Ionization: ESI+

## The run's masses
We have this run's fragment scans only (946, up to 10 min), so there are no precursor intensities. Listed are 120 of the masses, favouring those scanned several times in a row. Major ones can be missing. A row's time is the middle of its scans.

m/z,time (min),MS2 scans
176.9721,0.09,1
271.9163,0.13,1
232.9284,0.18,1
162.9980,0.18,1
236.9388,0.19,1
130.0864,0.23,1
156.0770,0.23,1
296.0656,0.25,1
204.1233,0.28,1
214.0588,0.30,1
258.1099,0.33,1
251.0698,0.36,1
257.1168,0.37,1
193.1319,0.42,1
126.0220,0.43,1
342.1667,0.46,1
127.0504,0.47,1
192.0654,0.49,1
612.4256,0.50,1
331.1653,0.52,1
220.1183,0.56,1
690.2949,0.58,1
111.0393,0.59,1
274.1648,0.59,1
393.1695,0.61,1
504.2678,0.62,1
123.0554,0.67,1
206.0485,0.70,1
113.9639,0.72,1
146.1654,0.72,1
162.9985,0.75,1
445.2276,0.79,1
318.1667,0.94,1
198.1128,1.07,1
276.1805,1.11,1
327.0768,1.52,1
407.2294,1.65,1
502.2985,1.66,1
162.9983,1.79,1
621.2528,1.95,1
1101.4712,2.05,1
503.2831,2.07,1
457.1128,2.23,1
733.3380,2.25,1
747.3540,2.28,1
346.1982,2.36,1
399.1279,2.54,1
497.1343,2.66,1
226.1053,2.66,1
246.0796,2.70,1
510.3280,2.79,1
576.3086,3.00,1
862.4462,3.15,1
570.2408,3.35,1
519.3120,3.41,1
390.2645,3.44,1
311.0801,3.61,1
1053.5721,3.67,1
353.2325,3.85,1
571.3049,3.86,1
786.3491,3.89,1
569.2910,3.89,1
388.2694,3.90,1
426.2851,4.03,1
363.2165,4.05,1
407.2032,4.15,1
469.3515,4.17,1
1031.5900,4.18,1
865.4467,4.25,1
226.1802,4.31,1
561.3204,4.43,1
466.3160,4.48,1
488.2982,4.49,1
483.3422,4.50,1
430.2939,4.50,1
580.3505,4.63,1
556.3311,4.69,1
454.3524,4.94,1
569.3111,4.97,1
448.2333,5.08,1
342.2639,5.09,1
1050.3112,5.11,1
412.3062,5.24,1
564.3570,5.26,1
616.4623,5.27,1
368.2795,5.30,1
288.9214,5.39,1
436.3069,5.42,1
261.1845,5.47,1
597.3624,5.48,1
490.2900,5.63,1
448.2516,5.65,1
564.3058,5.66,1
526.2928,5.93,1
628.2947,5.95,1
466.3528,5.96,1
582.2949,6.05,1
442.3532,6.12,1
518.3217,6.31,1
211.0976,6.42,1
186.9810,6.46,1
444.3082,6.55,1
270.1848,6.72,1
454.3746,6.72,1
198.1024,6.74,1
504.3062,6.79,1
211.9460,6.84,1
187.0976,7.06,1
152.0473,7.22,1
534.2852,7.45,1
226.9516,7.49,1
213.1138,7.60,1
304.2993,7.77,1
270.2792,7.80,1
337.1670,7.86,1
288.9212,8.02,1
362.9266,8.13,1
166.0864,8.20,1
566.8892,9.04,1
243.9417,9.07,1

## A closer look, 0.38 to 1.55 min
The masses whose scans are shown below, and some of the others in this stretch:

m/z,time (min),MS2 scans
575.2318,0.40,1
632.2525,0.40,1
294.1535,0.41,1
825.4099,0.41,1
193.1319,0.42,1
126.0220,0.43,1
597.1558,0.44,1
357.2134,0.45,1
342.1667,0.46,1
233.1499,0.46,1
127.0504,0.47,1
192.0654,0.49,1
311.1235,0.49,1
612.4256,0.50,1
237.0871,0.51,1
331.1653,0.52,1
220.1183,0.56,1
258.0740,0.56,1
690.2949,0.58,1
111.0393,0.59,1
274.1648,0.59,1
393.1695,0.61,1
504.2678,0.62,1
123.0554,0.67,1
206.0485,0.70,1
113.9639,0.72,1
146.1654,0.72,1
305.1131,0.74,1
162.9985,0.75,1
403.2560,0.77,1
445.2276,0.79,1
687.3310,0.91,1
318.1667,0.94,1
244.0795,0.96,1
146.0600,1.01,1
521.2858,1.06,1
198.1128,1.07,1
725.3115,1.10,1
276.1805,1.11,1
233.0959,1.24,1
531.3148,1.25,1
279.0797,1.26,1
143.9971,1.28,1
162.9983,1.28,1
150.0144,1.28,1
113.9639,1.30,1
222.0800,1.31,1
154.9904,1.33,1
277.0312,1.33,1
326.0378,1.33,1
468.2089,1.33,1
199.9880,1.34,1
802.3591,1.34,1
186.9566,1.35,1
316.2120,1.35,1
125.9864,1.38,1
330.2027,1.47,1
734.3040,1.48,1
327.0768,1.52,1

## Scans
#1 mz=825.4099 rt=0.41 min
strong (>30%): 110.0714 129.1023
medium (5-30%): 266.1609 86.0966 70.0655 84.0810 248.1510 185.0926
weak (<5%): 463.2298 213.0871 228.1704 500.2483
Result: By mass alone: 129.1023 C6H13N2O+, 110.0714 C5H8N3+, 86.0966 C5H12N+, 84.0810 C5H10N+, 70.0655 C4H8N+. Formula: undetermined. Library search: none.

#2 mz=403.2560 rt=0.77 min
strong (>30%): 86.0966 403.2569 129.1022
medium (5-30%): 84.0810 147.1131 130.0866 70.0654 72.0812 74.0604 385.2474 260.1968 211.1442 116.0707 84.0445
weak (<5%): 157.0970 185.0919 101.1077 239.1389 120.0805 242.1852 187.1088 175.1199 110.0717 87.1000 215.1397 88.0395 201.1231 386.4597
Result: C18H35N4O6+; most likely C18H34N4O6 as [M+H]+. No structure assigned.
Peak assignments: 403.2569: C18H35N4O6+ precursor; 260.1968: C12H26N3O3+; 211.1442: C11H19N2O2+; 157.0970: C7H13N2O2+; 147.1131: C6H15N2O2+; 130.0866: C6H12NO2+; 129.1022: C6H13N2O+; 116.0707: C5H10NO2+; 86.0966: C5H12N+; 84.0810: C5H10N+; 84.0445: C4H6NO+; 74.0604: C3H8NO+; 72.0812: C4H10N+; 70.0654: C4H8N+

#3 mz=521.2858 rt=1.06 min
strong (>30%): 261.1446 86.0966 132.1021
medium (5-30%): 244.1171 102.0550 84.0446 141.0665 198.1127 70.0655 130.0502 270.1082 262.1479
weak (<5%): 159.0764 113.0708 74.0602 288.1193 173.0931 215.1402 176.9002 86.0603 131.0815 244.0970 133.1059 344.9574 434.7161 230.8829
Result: Possibly a dimer of the ion at 261.1446. By mass alone: 132.1021 C6H14NO2+, 130.0502 C5H8NO3+, 102.0550 C4H8NO2+, 86.0966 C5H12N+, 84.0446 C4H6NO+, 70.0655 C4H8N+. Formula candidates: C27H41N2O8+, score 0.46. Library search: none.

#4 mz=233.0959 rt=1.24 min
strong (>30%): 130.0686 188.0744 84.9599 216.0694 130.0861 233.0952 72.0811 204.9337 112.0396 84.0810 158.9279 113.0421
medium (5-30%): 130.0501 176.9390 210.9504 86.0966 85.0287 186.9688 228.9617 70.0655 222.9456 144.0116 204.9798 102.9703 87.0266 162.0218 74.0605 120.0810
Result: Tentative composition C9H17N2O3S+.
Peak assignments: 233.0952: C9H17N2O3S+ precursor; 216.0694: C9H14NO3S+; 188.0744: C8H14NO2S+; 162.0218: C5H8NO3S+; 144.0116: C5H6NO2S+; 130.0861: C6H12NO2+; 130.0686: C6H12NS+; 130.0501: C5H8NO3+; 120.0810: C8H10N+; 113.0421: C6H9S+; 112.0396: C5H6NO2+; 87.0266: C4H7S+; 86.0966: C5H12N+; 85.0287: C4H5O2+; 84.0810: C5H10N+; 74.0605: C3H8NO+; 72.0811: C4H10N+; 70.0655: C4H8N+

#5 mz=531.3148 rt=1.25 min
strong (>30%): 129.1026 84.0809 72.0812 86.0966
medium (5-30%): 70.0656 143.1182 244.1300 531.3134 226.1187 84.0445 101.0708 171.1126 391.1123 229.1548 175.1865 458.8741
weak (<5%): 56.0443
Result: C23H43N6O8+; most likely C23H42N6O8 as [M+H]+. No structure assigned.
Candidates for C23H42N6O8 [M+H]+, with the chance of each: CC(C)CC(NC(=O)CN)C(=O)NC(CC(=O)O)C(=O)NC(CCCCN)C(=O)NC(C(=O)O)C(C)C (in silico) (0.15); not listed (0.85)
Peak assignments: 531.3134: C23H43N6O8+ precursor; 244.1300: C10H18N3O4+; 229.1548: C11H21N2O3+; 226.1187: C10H16N3O3+; 171.1126: C8H15N2O2+; 143.1182: C7H15N2O+; 129.1026: C6H13N2O+; 101.0708: C4H9N2O+; 86.0966: C5H12N+; 84.0809: C5H10N+; 84.0445: C4H6NO+; 72.0812: C4H10N+; 70.0656: C4H8N+

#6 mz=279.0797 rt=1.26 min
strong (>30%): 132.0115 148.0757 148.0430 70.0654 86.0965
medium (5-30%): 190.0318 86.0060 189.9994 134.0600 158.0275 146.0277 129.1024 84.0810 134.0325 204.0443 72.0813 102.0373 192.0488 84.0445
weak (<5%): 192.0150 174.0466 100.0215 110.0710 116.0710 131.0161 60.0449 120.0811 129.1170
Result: [M+H]+ of C13H14N2O3S; best candidate, uncertain: O=C(O)C1CSC(Cc2c[nH]c3ccc(O)cc23)N1.
Candidates for C13H14N2O3S [M+H]+, with the chance of each: O=C(O)C1CSC(Cc2c[nH]c3ccc(O)cc23)N1 (0.65); not listed (0.35)
Peak assignments: 192.0488: C10H10NOS+; 190.0318: C10H8NOS+; 158.0275: C6H8NO2S+; 148.0757: C9H10NO+; 148.0430: C5H10NO2S+; 146.0277: C5H8NO2S+; 134.0600: C8H8NO+; 132.0115: C4H6NO2S+; 102.0373: C4H8NS+; 86.0060: C3H4NS+; 84.0810: C5H10N+; 84.0445: C4H6NO+; 72.0813: C4H10N+; 70.0654: C4H8N+

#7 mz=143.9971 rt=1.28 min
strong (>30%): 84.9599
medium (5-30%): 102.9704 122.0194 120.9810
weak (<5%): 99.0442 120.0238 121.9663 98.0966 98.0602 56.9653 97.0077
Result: Likely inorganic or metal-containing ion.

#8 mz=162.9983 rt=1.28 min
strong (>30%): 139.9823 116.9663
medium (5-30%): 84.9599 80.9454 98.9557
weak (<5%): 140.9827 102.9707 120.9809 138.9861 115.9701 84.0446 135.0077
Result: Likely inorganic or metal-containing ion. This scan alone may not settle the call.

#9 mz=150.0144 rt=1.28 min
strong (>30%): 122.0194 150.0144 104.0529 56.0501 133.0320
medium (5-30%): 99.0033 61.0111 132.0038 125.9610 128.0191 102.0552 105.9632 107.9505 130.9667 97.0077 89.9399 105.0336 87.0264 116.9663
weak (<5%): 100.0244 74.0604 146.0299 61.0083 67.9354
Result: Neutral losses: H2O to 132.0038, CO to 122.0194. Formula: undetermined. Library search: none.

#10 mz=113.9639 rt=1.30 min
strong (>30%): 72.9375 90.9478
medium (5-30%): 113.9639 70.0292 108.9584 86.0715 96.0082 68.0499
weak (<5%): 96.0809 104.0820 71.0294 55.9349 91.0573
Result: Likely iron adduct ion: FeC2H4NO+.

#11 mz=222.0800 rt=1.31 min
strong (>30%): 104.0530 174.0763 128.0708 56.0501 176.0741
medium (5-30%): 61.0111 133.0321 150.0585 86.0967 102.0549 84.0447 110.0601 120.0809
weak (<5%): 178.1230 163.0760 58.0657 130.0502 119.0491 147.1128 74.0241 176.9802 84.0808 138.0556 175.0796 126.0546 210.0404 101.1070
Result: Likely N-lactoyl-Methionine, CSCCC(NC(=O)C(C)O)C(=O)O (C8H15NO4S, [M+H]+).
Candidates for C8H15NO4S [M+H]+, with the chance of each: N-lactoyl-Methionine, CSCCC(NC(=O)C(C)O)C(=O)O (0.76); not listed (0.24)
Peak assignments: 176.0741: C7H14NO2S+; 174.0763: C7H12NO4+; 150.0585: C5H12NO2S+; 133.0321: C5H9O2S+; 128.0708: C6H10NO2+; 120.0809: C8H10N+; 110.0601: C6H8NO+; 104.0530: C4H10NS+; 102.0549: C4H8NO2+; 86.0967: C5H12N+; 84.0447: C4H6NO+; 61.0111: C2H5S+; 58.0657: C3H8N+; 56.0501: C3H6N+

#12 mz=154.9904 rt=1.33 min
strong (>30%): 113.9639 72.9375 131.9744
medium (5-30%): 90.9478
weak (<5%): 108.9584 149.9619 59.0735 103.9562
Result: Likely inorganic or metal-containing ion.

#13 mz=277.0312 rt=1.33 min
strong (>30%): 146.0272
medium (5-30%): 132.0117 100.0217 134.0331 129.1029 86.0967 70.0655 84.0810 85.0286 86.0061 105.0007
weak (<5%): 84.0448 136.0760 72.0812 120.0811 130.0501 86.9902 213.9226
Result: C9H13N2O4S2+; most likely C9H12N2O4S2 as [M+H]+. No structure assigned. Likely class: Carboxylic acids and derivatives.
Candidates for C9H12N2O4S2 [M+H]+, with the chance of each: O=C(O)C1CSC(CC2NC(C(=O)O)CS2)=N1 (in silico) (0.07); O=C(O)C1CSC(N2CCC(=S)C2C(=O)O)N1 (0.03); not listed (0.90)
Peak assignments: 146.0272: C5H8NO2S+; 132.0117: C4H6NO2S+; 129.1029: C6H13N2O+; 105.0007: C3H5O2S+; 100.0217: C4H6NS+; 86.0061: C3H4NS+; 85.0286: C4H5O2+; 84.0810: C5H10N+; 84.0448: C4H6NO+; 70.0655: C4H8N+

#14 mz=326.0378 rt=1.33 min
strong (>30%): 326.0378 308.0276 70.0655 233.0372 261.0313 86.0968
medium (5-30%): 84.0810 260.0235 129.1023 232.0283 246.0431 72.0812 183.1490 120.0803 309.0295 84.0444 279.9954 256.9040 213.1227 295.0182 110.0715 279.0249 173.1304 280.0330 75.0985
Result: Likely Urothion, CSc1c(C(O)CO)sc2nc3nc(N)[nH]c(=O)c3nc12 (C11H11N5O3S2, [M+H]+). Likely class: Pteridines and derivatives.
Candidates for C11H11N5O3S2 [M+H]+, with the chance of each: Urothion, CSc1c(C(O)CO)sc2nc3nc(N)[nH]c(=O)c3nc12 (0.75); not listed (0.25)
Peak assignments: 326.0378: C11H12N5O3S2+ precursor; 308.0276: C11H10N5O2S2+; 280.0330: C10H10N5OS2+; 279.9954: C9H6N5O2S2+; 261.0313: C10H7N5O2S+•; 260.0235: C10H6N5O2S+; 232.0283: C9H6N5OS+; 120.0803: C8H10N+; 110.0715: C5H8N3+; 84.0444: C4H6NO+; 70.0655: C4H8N+

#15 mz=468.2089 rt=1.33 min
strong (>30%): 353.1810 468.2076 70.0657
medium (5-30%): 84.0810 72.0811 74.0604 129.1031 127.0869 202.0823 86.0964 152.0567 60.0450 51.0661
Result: Tentative composition C18H31N5NaO8+. Another ion of the same compound would help confirm this.
Peak assignments: 468.2076: C18H31N5NaO8+ precursor; 202.0823: C7H12N3O4+; 152.0567: C5H6N5O+; 129.1031: C6H13N2O+; 127.0869: C6H11N2O+; 86.0964: C5H12N+; 84.0810: C5H10N+; 74.0604: C3H8NO+; 72.0811: C4H10N+; 70.0657: C4H8N+; 60.0450: C2H6NO+

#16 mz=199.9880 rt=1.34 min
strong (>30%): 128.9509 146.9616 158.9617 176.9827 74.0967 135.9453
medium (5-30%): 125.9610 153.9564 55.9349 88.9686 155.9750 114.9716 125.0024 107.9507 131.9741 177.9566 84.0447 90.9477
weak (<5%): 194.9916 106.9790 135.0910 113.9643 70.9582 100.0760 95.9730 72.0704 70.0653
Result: Likely inorganic or metal-containing ion.

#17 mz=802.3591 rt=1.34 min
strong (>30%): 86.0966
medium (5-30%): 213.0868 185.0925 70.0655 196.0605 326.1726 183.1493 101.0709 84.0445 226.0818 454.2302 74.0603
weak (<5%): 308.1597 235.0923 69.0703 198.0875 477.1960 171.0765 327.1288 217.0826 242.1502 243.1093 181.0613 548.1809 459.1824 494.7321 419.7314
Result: C32H52N9O15+; most likely C32H51N9O15 as [M+H]+. No structure assigned.
Candidates for C32H51N9O15 [M+H]+, with the chance of each: CCC(C)C(NC(=O)C1CCCN1C(=O)C(N)CC(=O)O)C(=O)NC(CCC(N)=O)C(=O)NC(CC(N)=O)C(=O)NC(C(=O)NC(CC(=O)O)C(=O)O)C(C)O (in silico) (0.17); not listed (0.83)
Peak assignments: 235.0923: C8H15N2O6+; 226.0818: C9H12N3O4+; 213.0868: C9H13N2O4+; 196.0605: C9H10NO4+; 185.0925: C8H13N2O3+; 183.1493: C10H19N2O+; 101.0709: C4H9N2O+; 86.0966: C5H12N+; 84.0445: C4H6NO+; 74.0603: C3H8NO+; 70.0655: C4H8N+

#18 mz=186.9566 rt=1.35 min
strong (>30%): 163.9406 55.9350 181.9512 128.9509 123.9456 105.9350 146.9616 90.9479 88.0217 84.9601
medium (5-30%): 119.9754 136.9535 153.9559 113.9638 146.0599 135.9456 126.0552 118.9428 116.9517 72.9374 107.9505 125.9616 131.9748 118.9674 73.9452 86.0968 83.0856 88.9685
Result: Likely inorganic or metal-containing ion.

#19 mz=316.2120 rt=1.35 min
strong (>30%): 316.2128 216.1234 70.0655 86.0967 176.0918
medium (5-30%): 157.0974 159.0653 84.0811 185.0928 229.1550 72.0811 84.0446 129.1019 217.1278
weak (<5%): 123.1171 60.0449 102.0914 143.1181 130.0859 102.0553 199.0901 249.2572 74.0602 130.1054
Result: C16H30NO5+; most likely C16H29NO5 as [M+H]+. No structure assigned.
Candidates for C16H29NO5 [M+H]+, with the chance of each: COC(=O)CCC(=O)OCCN1C(C)(C)CC(O)CC1(C)C (0.38); C=C(CC(=O)OC)OOCCN1C(C)(C)CC(O)CC1(C)C (0.13); CC1(C)CC(O)CC(C)(C)N1CCOC(=O)CCCC(=O)O (in silico) (0.04); not listed (0.45)
Peak assignments: 316.2128: C16H30NO5+ precursor; 216.1234: C10H18NO4+; 176.0918: C7H14NO4+; 159.0653: C7H11O4+; 123.1171: C9H15+; 102.0914: C5H12NO+; 86.0967: C5H12N+; 84.0811: C5H10N+; 84.0446: C4H6NO+; 72.0811: C4H10N+; 70.0655: C4H8N+; 60.0449: C2H6NO+

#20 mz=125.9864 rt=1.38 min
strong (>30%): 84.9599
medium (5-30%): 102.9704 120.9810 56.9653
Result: Likely calcium adduct ion: CaC3H4NO2+.

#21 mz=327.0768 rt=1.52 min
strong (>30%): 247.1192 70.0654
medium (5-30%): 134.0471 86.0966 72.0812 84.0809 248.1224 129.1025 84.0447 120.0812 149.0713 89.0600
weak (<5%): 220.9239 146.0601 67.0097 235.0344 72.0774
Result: Neutral losses: SO3 to 247.1192. By mass alone: 129.1025 C6H13N2O+, 120.0812 C8H10N+, 89.0600 C4H9O2+, 86.0966 C5H12N+, 84.0809 C5H10N+, 84.0447 C4H6NO+, 72.0812 C4H10N+, 70.0654 C4H8N+. Formula candidates: C12H15N4O5S+, score 0.09. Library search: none.

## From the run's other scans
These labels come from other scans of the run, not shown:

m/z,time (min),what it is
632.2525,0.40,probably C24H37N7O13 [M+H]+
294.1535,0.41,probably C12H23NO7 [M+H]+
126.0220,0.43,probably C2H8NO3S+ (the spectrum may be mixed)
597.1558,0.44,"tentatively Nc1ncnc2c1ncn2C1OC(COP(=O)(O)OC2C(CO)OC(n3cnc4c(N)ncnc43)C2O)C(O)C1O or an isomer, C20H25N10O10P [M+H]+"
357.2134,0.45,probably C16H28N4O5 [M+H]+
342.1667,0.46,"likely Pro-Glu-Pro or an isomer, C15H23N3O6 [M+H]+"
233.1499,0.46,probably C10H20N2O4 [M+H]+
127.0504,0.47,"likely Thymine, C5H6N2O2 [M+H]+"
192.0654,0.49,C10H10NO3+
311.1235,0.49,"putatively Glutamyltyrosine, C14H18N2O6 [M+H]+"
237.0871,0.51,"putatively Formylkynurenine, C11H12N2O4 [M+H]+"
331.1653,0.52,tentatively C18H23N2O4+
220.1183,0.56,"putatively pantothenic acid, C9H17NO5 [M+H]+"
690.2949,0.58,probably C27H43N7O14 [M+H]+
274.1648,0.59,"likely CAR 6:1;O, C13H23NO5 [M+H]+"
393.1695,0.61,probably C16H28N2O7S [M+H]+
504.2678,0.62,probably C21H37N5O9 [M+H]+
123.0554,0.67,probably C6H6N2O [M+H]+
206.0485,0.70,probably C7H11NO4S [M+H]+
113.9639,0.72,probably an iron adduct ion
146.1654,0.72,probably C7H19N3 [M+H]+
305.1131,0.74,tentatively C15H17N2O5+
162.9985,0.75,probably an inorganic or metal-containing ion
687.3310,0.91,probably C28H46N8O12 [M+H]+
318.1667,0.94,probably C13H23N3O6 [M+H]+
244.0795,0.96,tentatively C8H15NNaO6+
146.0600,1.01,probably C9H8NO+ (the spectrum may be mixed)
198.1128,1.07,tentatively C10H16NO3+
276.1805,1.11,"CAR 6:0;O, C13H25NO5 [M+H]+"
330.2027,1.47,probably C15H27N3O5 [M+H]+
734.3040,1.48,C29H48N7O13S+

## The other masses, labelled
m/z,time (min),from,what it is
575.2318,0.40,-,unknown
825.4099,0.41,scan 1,unknown
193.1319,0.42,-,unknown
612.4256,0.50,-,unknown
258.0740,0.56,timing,probably [M+K]+ of the molecule that gives 220.1183 (putatively pantothenic acid)
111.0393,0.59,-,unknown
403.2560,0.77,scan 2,probably C18H34N4O6 [M+H]+
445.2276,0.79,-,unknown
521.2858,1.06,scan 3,unknown
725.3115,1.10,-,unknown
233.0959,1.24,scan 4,tentatively C9H17N2O3S+
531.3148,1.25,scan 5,probably C23H42N6O8 [M+H]+
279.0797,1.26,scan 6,"tentatively O=C(O)C1CSC(Cc2c[nH]c3ccc(O)cc23)N1, C13H14N2O3S [M+H]+"
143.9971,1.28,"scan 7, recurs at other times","probably an inorganic or metal-containing ion (perhaps background, or a peak's tail)"
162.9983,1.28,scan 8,probably an inorganic or metal-containing ion
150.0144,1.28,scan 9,unknown
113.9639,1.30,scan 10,probably an iron adduct ion
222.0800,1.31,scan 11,"likely N-lactoyl-Methionine, C8H15NO4S [M+H]+"
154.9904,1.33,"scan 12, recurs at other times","probably an inorganic or metal-containing ion (perhaps background, or a peak's tail)"
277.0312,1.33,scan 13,probably C9H12N2O4S2 [M+H]+
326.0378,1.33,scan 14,"likely Urothion, C11H11N5O3S2 [M+H]+"
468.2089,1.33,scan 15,tentatively C18H31N5NaO8+
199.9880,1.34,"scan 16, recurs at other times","probably an inorganic or metal-containing ion (perhaps background, or a peak's tail)"
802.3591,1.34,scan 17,probably C32H51N9O15 [M+H]+
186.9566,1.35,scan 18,probably an inorganic or metal-containing ion
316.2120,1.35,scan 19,probably C16H29NO5 [M+H]+
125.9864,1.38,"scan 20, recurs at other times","probably a calcium adduct ion (perhaps background, or a peak's tail)"
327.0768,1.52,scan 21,unknown

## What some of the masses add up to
- At 0.56 min, 2 masses probably come from one molecule, putatively pantothenic acid (C9H17NO5): 220.1183 [M+H]+ and 258.0740 [M+K]+.